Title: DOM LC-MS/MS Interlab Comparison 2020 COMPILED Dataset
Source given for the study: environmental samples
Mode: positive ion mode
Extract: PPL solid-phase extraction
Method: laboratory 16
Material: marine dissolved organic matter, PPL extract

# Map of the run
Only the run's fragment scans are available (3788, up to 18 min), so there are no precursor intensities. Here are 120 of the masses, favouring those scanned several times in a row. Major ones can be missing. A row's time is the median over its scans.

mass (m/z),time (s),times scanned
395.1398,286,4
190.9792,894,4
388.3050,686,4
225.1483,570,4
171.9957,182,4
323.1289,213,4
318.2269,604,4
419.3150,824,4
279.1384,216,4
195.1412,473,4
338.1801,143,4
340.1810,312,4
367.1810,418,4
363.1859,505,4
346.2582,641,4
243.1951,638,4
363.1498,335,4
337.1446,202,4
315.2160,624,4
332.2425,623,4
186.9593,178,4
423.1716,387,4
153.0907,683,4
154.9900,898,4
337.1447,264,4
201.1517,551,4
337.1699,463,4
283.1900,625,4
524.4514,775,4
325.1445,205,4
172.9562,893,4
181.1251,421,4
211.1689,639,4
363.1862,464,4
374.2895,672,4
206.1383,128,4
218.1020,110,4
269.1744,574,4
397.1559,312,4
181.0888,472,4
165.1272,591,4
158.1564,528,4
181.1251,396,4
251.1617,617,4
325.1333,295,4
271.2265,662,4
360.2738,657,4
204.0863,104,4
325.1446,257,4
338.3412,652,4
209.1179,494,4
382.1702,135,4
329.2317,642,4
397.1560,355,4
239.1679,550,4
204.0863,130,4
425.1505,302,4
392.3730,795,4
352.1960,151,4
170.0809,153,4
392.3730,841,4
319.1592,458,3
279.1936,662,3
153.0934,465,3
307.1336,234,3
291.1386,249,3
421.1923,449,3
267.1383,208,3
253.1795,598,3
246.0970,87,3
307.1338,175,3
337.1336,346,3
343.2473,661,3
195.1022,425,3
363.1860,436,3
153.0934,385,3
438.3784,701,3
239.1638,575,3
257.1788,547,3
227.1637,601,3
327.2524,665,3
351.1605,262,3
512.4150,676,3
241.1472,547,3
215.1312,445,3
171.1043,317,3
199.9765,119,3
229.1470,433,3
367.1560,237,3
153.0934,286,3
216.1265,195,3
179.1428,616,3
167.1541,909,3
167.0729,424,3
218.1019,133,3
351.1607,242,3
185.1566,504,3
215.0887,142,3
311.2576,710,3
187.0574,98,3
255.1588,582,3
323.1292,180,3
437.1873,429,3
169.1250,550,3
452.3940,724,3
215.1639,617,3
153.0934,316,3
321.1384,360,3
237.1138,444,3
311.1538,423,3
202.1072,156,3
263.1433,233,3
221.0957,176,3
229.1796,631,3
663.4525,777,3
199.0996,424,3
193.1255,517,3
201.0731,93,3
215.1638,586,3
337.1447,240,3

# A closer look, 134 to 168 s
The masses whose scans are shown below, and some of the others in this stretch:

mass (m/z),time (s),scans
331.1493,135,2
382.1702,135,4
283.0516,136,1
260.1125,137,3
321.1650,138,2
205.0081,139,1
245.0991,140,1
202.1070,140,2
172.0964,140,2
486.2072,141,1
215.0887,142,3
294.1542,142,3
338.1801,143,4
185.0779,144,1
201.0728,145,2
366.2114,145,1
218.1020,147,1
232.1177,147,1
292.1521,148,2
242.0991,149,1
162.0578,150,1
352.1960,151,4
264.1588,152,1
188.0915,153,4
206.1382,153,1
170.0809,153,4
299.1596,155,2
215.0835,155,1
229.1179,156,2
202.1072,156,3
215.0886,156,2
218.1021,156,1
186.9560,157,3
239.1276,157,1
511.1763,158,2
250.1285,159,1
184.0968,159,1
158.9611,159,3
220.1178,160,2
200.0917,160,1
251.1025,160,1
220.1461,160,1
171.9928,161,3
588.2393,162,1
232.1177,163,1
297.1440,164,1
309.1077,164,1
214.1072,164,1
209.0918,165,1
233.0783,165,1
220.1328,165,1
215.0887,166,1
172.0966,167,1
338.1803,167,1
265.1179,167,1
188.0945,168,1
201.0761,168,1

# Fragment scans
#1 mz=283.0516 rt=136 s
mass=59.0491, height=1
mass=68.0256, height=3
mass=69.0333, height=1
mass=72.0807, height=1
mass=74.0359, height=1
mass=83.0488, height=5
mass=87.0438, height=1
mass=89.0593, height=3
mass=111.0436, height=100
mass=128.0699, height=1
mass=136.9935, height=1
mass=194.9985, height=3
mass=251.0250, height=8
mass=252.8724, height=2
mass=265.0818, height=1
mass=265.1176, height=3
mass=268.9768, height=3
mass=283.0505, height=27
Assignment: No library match. Formula candidates: C16H12O3P+, score 0.11. Fragments with one fitting formula: 83.0488 C5H7O+.

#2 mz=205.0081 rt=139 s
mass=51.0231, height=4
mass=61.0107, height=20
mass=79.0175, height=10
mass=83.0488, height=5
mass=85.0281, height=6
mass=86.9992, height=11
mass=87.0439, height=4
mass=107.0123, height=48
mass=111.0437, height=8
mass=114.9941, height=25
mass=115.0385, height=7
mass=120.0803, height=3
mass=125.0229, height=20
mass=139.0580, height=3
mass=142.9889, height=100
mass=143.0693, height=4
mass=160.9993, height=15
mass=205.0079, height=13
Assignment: Reads as calcium adduct ion (CaC5H11NO3S+).

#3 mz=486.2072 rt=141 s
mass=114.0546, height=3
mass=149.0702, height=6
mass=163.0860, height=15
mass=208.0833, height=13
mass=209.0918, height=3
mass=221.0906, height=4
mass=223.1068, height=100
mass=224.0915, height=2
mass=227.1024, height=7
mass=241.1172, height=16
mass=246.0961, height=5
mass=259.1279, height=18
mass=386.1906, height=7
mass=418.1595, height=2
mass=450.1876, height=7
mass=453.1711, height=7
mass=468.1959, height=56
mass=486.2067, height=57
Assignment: Best ion formula, uncertain: C21H32N3O10+.
Fragment ions: m/z 486.2067 C21H32N3O10+ (precursor); m/z 468.1959 C21H30N3O9+; m/z 386.1906 C17H28N3O7+; m/z 259.1279 C11H19N2O5+; m/z 246.0961 C10H16NO6+; m/z 241.1172 C11H17N2O4+; m/z 227.1024 C10H15N2O4+; m/z 223.1068 C11H15N2O3+; m/z 208.0833 C10H12N2O3+•; m/z 163.0860 C9H11N2O+; m/z 149.0702 C8H9N2O+

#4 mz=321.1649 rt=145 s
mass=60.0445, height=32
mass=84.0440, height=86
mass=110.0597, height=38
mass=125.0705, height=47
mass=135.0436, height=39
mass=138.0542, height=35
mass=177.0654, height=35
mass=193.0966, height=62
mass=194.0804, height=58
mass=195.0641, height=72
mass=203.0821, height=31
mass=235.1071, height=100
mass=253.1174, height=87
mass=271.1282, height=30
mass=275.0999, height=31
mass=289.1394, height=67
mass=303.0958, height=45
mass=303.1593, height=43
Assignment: C13H25N2O7+; most likely C13H24N2O7 as [M+H]+. No structure assigned.
Fragment ions: m/z 289.1394 C12H21N2O6+; m/z 275.0999 C11H17NO7+•; m/z 271.1282 C12H19N2O5+; m/z 253.1174 C12H17N2O4+; m/z 235.1071 C12H15N2O3+; m/z 195.0641 C10H11O4+; m/z 194.0804 C10H12NO3+; m/z 193.0966 C10H13N2O2+; m/z 138.0542 C7H8NO2+; m/z 135.0436 C8H7O2+; m/z 125.0705 C6H9N2O+; m/z 110.0597 C6H8NO+; m/z 84.0440 C4H6NO+; m/z 60.0445 C2H6NO+

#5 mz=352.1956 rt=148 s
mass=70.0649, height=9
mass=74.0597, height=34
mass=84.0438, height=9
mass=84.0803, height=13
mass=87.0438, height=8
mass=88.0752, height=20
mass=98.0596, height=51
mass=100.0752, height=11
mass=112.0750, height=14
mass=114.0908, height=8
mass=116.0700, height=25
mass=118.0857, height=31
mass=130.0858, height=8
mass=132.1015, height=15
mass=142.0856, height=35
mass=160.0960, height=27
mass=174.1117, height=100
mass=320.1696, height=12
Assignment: Ion formula C15H30NO8+; adduct and structure open.
Fragment ions: m/z 320.1696 C14H26NO7+; m/z 174.1117 C8H16NO3+; m/z 160.0960 C7H14NO3+; m/z 142.0856 C7H12NO2+; m/z 132.1015 C6H14NO2+; m/z 130.0858 C6H12NO2+; m/z 118.0857 C5H12NO2+; m/z 116.0700 C5H10NO2+; m/z 114.0908 C6H12NO+; m/z 112.0750 C6H10NO+; m/z 100.0752 C5H10NO+; m/z 98.0596 C5H8NO+; m/z 88.0752 C4H10NO+; m/z 87.0438 C4H7O2+; m/z 84.0803 C5H10N+; m/z 84.0438 C4H6NO+; m/z 74.0597 C3H8NO+; m/z 70.0649 C4H8N+

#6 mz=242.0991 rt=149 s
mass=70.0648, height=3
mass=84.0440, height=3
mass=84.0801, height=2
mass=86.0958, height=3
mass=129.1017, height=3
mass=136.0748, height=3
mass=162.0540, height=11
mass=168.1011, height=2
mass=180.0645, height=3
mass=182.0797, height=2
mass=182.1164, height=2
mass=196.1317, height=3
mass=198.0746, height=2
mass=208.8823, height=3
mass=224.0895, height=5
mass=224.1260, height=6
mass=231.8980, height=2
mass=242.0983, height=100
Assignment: Best ion formula, uncertain: C9H17NNaO5+.

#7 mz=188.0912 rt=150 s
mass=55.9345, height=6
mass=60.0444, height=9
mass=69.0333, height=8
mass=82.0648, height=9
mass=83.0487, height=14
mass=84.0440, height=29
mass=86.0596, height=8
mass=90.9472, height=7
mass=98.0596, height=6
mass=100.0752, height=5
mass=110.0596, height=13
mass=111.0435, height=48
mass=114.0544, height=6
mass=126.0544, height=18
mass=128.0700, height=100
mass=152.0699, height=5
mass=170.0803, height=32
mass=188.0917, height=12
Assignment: Ion formula C8H14NO4+; adduct and structure open. Class: Organooxygen compounds.
Fragment ions: m/z 188.0917 C8H14NO4+ (precursor); m/z 170.0803 C8H12NO3+; m/z 152.0699 C8H10NO2+; m/z 128.0700 C6H10NO2+; m/z 126.0544 C6H8NO2+; m/z 114.0544 C5H8NO2+; m/z 111.0435 C6H7O2+; m/z 110.0596 C6H8NO+; m/z 100.0752 C5H10NO+; m/z 98.0596 C5H8NO+; m/z 86.0596 C4H8NO+; m/z 84.0440 C4H6NO+; m/z 83.0487 C5H7O+; m/z 82.0648 C5H8N+; m/z 69.0333 C4H5O+; m/z 60.0444 C2H6NO+

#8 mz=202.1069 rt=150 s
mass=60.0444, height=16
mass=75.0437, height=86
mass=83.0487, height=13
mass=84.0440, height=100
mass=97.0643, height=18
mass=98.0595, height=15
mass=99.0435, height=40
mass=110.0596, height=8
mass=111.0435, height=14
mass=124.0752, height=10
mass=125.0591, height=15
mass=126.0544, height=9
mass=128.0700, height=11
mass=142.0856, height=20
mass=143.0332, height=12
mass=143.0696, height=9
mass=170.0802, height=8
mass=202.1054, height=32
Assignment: Ion formula C9H16NO4+; adduct and structure open.
Fragment ions: m/z 202.1054 C9H16NO4+ (precursor); m/z 170.0802 C8H12NO3+; m/z 143.0696 C7H11O3+; m/z 143.0332 C6H7O4+; m/z 142.0856 C7H12NO2+; m/z 128.0700 C6H10NO2+; m/z 126.0544 C6H8NO2+; m/z 125.0591 C7H9O2+; m/z 124.0752 C7H10NO+; m/z 111.0435 C6H7O2+; m/z 110.0596 C6H8NO+; m/z 99.0435 C5H7O2+; m/z 98.0595 C5H8NO+; m/z 97.0643 C6H9O+; m/z 84.0440 C4H6NO+; m/z 83.0487 C5H7O+; m/z 75.0437 C3H7O2+; m/z 60.0444 C2H6NO+

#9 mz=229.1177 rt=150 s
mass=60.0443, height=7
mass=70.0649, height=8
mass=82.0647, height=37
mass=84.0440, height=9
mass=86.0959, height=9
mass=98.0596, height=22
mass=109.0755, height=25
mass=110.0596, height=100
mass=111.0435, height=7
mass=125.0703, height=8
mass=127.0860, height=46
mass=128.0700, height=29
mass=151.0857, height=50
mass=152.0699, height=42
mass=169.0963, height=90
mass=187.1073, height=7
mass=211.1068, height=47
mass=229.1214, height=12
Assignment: Ion formula C10H17N2O4+; adduct and structure open.
Candidates for C10H18N2O5 [M+H-H2O]+, with the chance of each: 0.05 CC(=O)NC1C(O)OC(C)C(O)C1NC(C)=O; 0.05 2,4-diacetamido-2,4,6-trideoxy-altrose, CC(=O)NC1C(C)OC(O)C(NC(C)=O)C1O; 0.90 other
Fragment ions: m/z 211.1068 C10H15N2O3+; m/z 187.1073 C8H15N2O3+; m/z 169.0963 C8H13N2O2+; m/z 152.0699 C8H10NO2+; m/z 151.0857 C8H11N2O+; m/z 128.0700 C6H10NO2+; m/z 127.0860 C6H11N2O+; m/z 125.0703 C6H9N2O+; m/z 111.0435 C6H7O2+; m/z 110.0596 C6H8NO+; m/z 109.0755 C6H9N2+; m/z 98.0596 C5H8NO+; m/z 86.0959 C5H12N+; m/z 84.0440 C4H6NO+; m/z 82.0647 C5H8N+; m/z 70.0649 C4H8N+; m/z 60.0443 C2H6NO+

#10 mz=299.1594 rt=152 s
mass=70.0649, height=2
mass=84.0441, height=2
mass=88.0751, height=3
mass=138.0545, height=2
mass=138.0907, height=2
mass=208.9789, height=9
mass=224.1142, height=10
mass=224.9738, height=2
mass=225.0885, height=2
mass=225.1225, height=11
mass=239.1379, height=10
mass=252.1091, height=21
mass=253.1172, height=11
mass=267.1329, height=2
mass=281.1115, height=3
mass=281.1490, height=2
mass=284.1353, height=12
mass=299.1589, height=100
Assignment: C14H23N2O5+; most likely C14H22N2O5 as [M+H]+. No structure assigned.
Fragment ions: m/z 299.1589 C14H23N2O5+ (precursor); m/z 284.1353 C13H20N2O5+•; m/z 281.1490 C14H21N2O4+; m/z 267.1329 C13H19N2O4+; m/z 253.1172 C12H17N2O4+; m/z 252.1091 C12H16N2O4+•; m/z 239.1379 C12H19N2O3+; m/z 225.1225 C11H17N2O3+; m/z 224.1142 C11H16N2O3+•; m/z 138.0907 C8H12NO+; m/z 138.0545 C7H8NO2+; m/z 88.0751 C4H10NO+; m/z 84.0441 C4H6NO+; m/z 70.0649 C4H8N+

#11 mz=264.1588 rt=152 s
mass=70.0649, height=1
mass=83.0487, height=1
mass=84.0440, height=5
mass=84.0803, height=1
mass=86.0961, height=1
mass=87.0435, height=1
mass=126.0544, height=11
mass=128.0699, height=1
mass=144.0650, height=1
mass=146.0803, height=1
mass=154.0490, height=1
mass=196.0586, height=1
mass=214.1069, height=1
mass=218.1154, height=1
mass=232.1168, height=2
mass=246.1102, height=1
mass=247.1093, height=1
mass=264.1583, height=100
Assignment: Ion formula C15H22NO3+; adduct and structure open.
Fragment ions: m/z 264.1583 C15H22NO3+ (precursor); m/z 154.0490 C7H8NO3+; m/z 146.0803 C6H12NO3+; m/z 144.0650 C6H10NO3+; m/z 128.0699 C6H10NO2+; m/z 126.0544 C6H8NO2+; m/z 87.0435 C4H7O2+; m/z 86.0961 C5H12N+; m/z 84.0803 C5H10N+; m/z 84.0440 C4H6NO+; m/z 83.0487 C5H7O+; m/z 70.0649 C4H8N+

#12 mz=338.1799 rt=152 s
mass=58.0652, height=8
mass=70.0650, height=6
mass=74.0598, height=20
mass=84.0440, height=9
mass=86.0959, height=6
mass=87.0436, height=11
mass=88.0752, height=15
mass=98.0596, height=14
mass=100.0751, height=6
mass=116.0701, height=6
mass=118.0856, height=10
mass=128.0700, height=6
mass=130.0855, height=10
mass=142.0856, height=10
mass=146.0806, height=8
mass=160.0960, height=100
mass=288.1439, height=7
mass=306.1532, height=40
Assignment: C14H28NO8+; most likely C14H27NO8 as [M+H]+. No structure assigned.
Fragment ions: m/z 306.1532 C13H24NO7+; m/z 288.1439 C13H22NO6+; m/z 160.0960 C7H14NO3+; m/z 146.0806 C6H12NO3+; m/z 142.0856 C7H12NO2+; m/z 130.0855 C6H12NO2+; m/z 128.0700 C6H10NO2+; m/z 118.0856 C5H12NO2+; m/z 116.0701 C5H10NO2+; m/z 100.0751 C5H10NO+; m/z 98.0596 C5H8NO+; m/z 88.0752 C4H10NO+; m/z 87.0436 C4H7O2+; m/z 86.0959 C5H12N+; m/z 84.0440 C4H6NO+; m/z 74.0598 C3H8NO+; m/z 70.0650 C4H8N+; m/z 58.0652 C3H8N+

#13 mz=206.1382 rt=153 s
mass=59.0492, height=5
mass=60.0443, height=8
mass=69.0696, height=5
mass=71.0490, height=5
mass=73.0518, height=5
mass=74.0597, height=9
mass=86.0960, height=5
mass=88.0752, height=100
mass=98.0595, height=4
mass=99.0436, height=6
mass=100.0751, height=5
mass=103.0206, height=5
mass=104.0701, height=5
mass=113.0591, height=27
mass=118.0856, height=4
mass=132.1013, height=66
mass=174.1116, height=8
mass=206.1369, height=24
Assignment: Ion formula C9H20NO4+; adduct and structure open.
Fragment ions: m/z 206.1369 C9H20NO4+ (precursor); m/z 174.1116 C8H16NO3+; m/z 132.1013 C6H14NO2+; m/z 118.0856 C5H12NO2+; m/z 113.0591 C6H9O2+; m/z 104.0701 C4H10NO2+; m/z 100.0751 C5H10NO+; m/z 99.0436 C5H7O2+; m/z 98.0595 C5H8NO+; m/z 88.0752 C4H10NO+; m/z 86.0960 C5H12N+; m/z 74.0597 C3H8NO+; m/z 71.0490 C4H7O+; m/z 69.0696 C5H9+; m/z 60.0443 C2H6NO+; m/z 59.0492 C3H7O+

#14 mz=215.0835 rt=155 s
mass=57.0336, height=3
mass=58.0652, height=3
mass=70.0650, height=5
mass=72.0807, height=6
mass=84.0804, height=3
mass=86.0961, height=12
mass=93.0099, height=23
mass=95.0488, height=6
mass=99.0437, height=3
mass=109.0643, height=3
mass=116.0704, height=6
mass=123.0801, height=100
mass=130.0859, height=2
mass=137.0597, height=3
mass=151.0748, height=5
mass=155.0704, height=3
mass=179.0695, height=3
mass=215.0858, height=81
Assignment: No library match. No formula scored well. Fragments with one fitting formula: 123.0801 C8H11O+, 116.0704 C5H10NO2+, 95.0488 C6H7O+, 86.0961 C5H12N+, 72.0807 C4H10N+.

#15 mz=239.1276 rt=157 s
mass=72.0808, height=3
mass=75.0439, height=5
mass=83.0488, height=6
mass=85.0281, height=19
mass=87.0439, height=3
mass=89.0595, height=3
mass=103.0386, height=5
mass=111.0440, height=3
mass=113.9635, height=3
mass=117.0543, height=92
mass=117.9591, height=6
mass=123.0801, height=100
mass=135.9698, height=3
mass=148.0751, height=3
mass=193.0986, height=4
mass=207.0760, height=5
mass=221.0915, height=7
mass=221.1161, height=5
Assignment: C13H19O4+; most likely C13H18O4 as [M+H]+. No structure assigned.
Fragment ions: m/z 221.1161 C13H17O3+; m/z 123.0801 C8H11O+; m/z 117.0543 C5H9O3+; m/z 103.0386 C4H7O3+; m/z 85.0281 C4H5O2+; m/z 83.0488 C5H7O+; m/z 75.0439 C3H7O2+

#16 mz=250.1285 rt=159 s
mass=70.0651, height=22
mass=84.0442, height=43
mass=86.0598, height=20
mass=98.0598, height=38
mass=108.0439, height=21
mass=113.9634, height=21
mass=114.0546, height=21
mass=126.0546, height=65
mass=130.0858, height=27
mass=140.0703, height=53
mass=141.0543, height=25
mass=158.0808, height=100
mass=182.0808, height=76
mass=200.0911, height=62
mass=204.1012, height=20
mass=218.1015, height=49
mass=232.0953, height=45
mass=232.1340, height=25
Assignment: C10H20NO6+; most likely C10H19NO6 as [M+H]+. No structure assigned.
Fragment ions: m/z 218.1015 C9H16NO5+; m/z 200.0911 C9H14NO4+; m/z 182.0808 C9H12NO3+; m/z 158.0808 C7H12NO3+; m/z 141.0543 C7H9O3+; m/z 140.0703 C7H10NO2+; m/z 130.0858 C6H12NO2+; m/z 126.0546 C6H8NO2+; m/z 114.0546 C5H8NO2+; m/z 108.0439 C6H6NO+; m/z 98.0598 C5H8NO+; m/z 86.0598 C4H8NO+; m/z 84.0442 C4H6NO+; m/z 70.0651 C4H8N+

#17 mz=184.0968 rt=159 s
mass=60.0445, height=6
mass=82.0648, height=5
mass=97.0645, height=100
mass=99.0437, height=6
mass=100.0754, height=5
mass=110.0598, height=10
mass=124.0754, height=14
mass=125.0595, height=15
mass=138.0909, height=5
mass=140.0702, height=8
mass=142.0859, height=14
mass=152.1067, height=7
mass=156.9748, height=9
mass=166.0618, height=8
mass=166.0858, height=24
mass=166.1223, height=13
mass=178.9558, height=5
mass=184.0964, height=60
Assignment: Ion formula C9H14NO3+; adduct and structure open.
Fragment ions: m/z 184.0964 C9H14NO3+ (precursor); m/z 166.0858 C9H12NO2+; m/z 142.0859 C7H12NO2+; m/z 140.0702 C7H10NO2+; m/z 138.0909 C8H12NO+; m/z 125.0595 C7H9O2+; m/z 124.0754 C7H10NO+; m/z 110.0598 C6H8NO+; m/z 100.0754 C5H10NO+; m/z 99.0437 C5H7O2+; m/z 97.0645 C6H9O+; m/z 82.0648 C5H8N+; m/z 60.0445 C2H6NO+

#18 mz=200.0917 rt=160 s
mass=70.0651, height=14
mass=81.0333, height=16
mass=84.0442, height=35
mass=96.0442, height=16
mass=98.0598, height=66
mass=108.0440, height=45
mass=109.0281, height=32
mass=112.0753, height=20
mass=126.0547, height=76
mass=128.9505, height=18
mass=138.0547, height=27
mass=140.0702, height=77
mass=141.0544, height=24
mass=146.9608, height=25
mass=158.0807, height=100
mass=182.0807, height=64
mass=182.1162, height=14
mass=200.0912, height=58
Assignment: Ion formula C9H14NO4+; adduct and structure open.
Fragment ions: m/z 200.0912 C9H14NO4+ (precursor); m/z 182.0807 C9H12NO3+; m/z 158.0807 C7H12NO3+; m/z 141.0544 C7H9O3+; m/z 140.0702 C7H10NO2+; m/z 138.0547 C7H8NO2+; m/z 126.0547 C6H8NO2+; m/z 112.0753 C6H10NO+; m/z 109.0281 C6H5O2+; m/z 108.0440 C6H6NO+; m/z 98.0598 C5H8NO+; m/z 96.0442 C5H6NO+; m/z 84.0442 C4H6NO+; m/z 81.0333 C5H5O+; m/z 70.0651 C4H8N+

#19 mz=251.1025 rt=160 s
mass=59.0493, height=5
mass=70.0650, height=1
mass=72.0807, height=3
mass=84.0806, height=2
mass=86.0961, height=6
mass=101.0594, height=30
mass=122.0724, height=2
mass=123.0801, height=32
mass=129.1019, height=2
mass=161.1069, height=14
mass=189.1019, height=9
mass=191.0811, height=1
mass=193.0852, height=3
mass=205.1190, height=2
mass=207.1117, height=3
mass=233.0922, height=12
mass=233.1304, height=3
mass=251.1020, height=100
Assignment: Ion formula C12H15N2O4+; adduct and structure open.
Fragment ions: m/z 251.1020 C12H15N2O4+ (precursor); m/z 233.0922 C12H13N2O3+; m/z 207.1117 C11H15N2O2+; m/z 193.0852 C11H13O3+; m/z 189.1019 C11H13N2O+; m/z 161.1069 C10H13N2+; m/z 123.0801 C8H11O+; m/z 101.0594 C5H9O2+; m/z 84.0806 C5H10N+; m/z 72.0807 C4H10N+; m/z 70.0650 C4H8N+; m/z 59.0493 C3H7O+

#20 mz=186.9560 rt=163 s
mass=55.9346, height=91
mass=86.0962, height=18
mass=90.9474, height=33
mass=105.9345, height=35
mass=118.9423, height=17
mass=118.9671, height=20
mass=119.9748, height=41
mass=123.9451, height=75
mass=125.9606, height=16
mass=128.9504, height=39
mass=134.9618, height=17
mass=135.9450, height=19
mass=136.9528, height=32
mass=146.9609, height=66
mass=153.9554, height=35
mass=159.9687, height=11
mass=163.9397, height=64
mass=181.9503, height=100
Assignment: Likely inorganic or metal-containing ion.

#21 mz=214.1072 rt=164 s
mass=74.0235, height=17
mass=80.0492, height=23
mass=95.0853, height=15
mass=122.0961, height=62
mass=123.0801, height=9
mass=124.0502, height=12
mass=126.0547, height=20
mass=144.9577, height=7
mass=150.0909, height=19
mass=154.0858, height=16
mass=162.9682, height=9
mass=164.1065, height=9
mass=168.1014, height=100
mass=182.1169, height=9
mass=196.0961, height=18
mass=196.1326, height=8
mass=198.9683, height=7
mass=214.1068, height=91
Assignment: C10H15NO4, [M+H]+: kainic acid or an isomer (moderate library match). C=C(C)C1CNC(C(=O)O)C1CC(=O)O.
Fragment ions: m/z 214.1068 C10H16NO4+ (precursor); m/z 196.0961 C10H14NO3+; m/z 168.1014 C9H14NO2+; m/z 154.0858 C8H12NO2+; m/z 150.0909 C9H12NO+; m/z 126.0547 C6H8NO2+; m/z 123.0801 C8H11O+; m/z 122.0961 C8H12N+; m/z 95.0853 C7H11+; m/z 80.0492 C5H6N+; m/z 74.0235 C2H4NO2+

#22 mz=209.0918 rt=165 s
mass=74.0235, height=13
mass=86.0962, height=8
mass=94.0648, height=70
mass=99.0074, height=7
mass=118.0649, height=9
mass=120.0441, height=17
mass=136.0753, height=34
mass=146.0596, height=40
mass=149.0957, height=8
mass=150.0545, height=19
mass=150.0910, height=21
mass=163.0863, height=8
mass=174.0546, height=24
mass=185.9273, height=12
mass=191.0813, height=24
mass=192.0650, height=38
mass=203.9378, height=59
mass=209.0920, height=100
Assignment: Kynurenine, Nc1ccccc1C(=O)CC(N)C(=O)O or a close isomer (C10H12N2O3, [M+H]+).
Candidates for C10H12N2O3 [M+H]+, with the chance of each: 0.47 Kynurenine, Nc1ccccc1C(=O)CC(N)C(=O)O; 0.53 other
Fragment ions: m/z 209.0920 C10H13N2O3+ (precursor); m/z 192.0650 C10H10NO3+; m/z 191.0813 C10H11N2O2+; m/z 174.0546 C10H8NO2+; m/z 163.0863 C9H11N2O+; m/z 150.0910 C9H12NO+; m/z 150.0545 C8H8NO2+; m/z 146.0596 C9H8NO+; m/z 136.0753 C8H10NO+; m/z 120.0441 C7H6NO+; m/z 118.0649 C8H8N+; m/z 99.0074 C4H3O3+; m/z 94.0648 C6H8N+; m/z 74.0235 C2H4NO2+

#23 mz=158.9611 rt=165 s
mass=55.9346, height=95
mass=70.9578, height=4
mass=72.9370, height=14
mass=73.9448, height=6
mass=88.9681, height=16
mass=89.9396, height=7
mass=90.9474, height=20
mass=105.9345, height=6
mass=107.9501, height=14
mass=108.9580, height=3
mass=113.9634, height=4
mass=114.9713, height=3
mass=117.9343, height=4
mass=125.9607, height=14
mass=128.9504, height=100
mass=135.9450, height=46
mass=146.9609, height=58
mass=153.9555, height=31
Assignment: Likely inorganic or metal-containing ion.

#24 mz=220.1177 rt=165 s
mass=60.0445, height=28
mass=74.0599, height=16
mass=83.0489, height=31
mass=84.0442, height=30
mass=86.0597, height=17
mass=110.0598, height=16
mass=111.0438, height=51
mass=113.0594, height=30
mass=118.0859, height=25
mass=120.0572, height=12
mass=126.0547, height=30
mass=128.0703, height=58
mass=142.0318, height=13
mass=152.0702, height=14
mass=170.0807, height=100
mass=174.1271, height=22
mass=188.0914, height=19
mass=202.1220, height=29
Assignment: C9H18NO5+; most likely C9H17NO5 as [M+H]+. No structure assigned. Class: Organooxygen compounds.
Fragment ions: m/z 188.0914 C8H14NO4+; m/z 170.0807 C8H12NO3+; m/z 152.0702 C8H10NO2+; m/z 128.0703 C6H10NO2+; m/z 126.0547 C6H8NO2+; m/z 120.0572 C8H8O+•; m/z 118.0859 C5H12NO2+; m/z 113.0594 C6H9O2+; m/z 111.0438 C6H7O2+; m/z 110.0598 C6H8NO+; m/z 86.0597 C4H8NO+; m/z 84.0442 C4H6NO+; m/z 83.0489 C5H7O+; m/z 74.0599 C3H8NO+; m/z 60.0445 C2H6NO+

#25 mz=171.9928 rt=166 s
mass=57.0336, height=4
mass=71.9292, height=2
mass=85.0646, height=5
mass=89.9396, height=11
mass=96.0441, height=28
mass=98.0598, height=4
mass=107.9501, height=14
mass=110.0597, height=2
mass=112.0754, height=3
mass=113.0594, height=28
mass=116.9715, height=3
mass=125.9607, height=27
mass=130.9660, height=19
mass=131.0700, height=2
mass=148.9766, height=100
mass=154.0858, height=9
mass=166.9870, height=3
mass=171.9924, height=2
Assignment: Likely inorganic or metal-containing ion.

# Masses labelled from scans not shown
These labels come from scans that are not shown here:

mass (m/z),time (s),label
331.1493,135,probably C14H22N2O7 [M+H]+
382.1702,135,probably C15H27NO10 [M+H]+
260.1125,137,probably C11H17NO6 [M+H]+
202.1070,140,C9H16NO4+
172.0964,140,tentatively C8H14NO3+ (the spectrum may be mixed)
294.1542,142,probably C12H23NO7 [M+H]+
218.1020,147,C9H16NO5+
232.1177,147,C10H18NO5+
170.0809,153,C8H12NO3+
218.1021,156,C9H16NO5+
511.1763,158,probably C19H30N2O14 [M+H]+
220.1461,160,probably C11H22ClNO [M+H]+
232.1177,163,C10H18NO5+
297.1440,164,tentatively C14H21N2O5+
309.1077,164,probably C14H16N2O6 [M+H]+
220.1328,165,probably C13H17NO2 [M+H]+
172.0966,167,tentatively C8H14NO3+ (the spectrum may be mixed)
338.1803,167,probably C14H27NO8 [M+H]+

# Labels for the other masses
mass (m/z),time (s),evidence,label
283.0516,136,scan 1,unassigned
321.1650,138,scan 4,probably C13H24N2O7 [M+H]+
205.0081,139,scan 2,probably a calcium adduct ion
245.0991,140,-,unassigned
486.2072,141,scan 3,tentatively C21H32N3O10+
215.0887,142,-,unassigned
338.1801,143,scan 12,probably C14H27NO8 [M+H]+
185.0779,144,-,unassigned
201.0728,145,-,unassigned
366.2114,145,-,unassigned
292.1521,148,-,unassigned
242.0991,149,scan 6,tentatively C9H17NNaO5+
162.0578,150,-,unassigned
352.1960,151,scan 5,C15H30NO8+
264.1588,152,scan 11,C15H22NO3+
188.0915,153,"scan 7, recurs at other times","C8H14NO4+ (perhaps background, or a peak's tail)"
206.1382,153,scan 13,C9H20NO4+
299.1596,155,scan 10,probably C14H22N2O5 [M+H]+
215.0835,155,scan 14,unassigned
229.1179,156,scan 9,C10H17N2O4+
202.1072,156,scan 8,C9H16NO4+
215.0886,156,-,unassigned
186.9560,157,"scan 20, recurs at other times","probably an inorganic or metal-containing ion (perhaps background, or a peak's tail)"
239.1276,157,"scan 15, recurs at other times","probably C13H18O4 [M+H]+ (perhaps background, or a peak's tail)"
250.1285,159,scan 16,probably C10H19NO6 [M+H]+
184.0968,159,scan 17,C9H14NO3+
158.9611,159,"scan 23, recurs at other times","probably an inorganic or metal-containing ion (perhaps background, or a peak's tail)"
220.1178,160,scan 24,probably C9H17NO5 [M+H]+
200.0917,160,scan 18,C9H14NO4+
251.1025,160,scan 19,C12H15N2O4+
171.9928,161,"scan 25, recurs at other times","probably an inorganic or metal-containing ion (perhaps background, or a peak's tail)"
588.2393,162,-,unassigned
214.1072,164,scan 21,"tentatively kainic acid or an isomer, C10H15NO4 [M+H]+"
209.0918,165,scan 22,"Kynurenine or an isomer, C10H12N2O3 [M+H]+"
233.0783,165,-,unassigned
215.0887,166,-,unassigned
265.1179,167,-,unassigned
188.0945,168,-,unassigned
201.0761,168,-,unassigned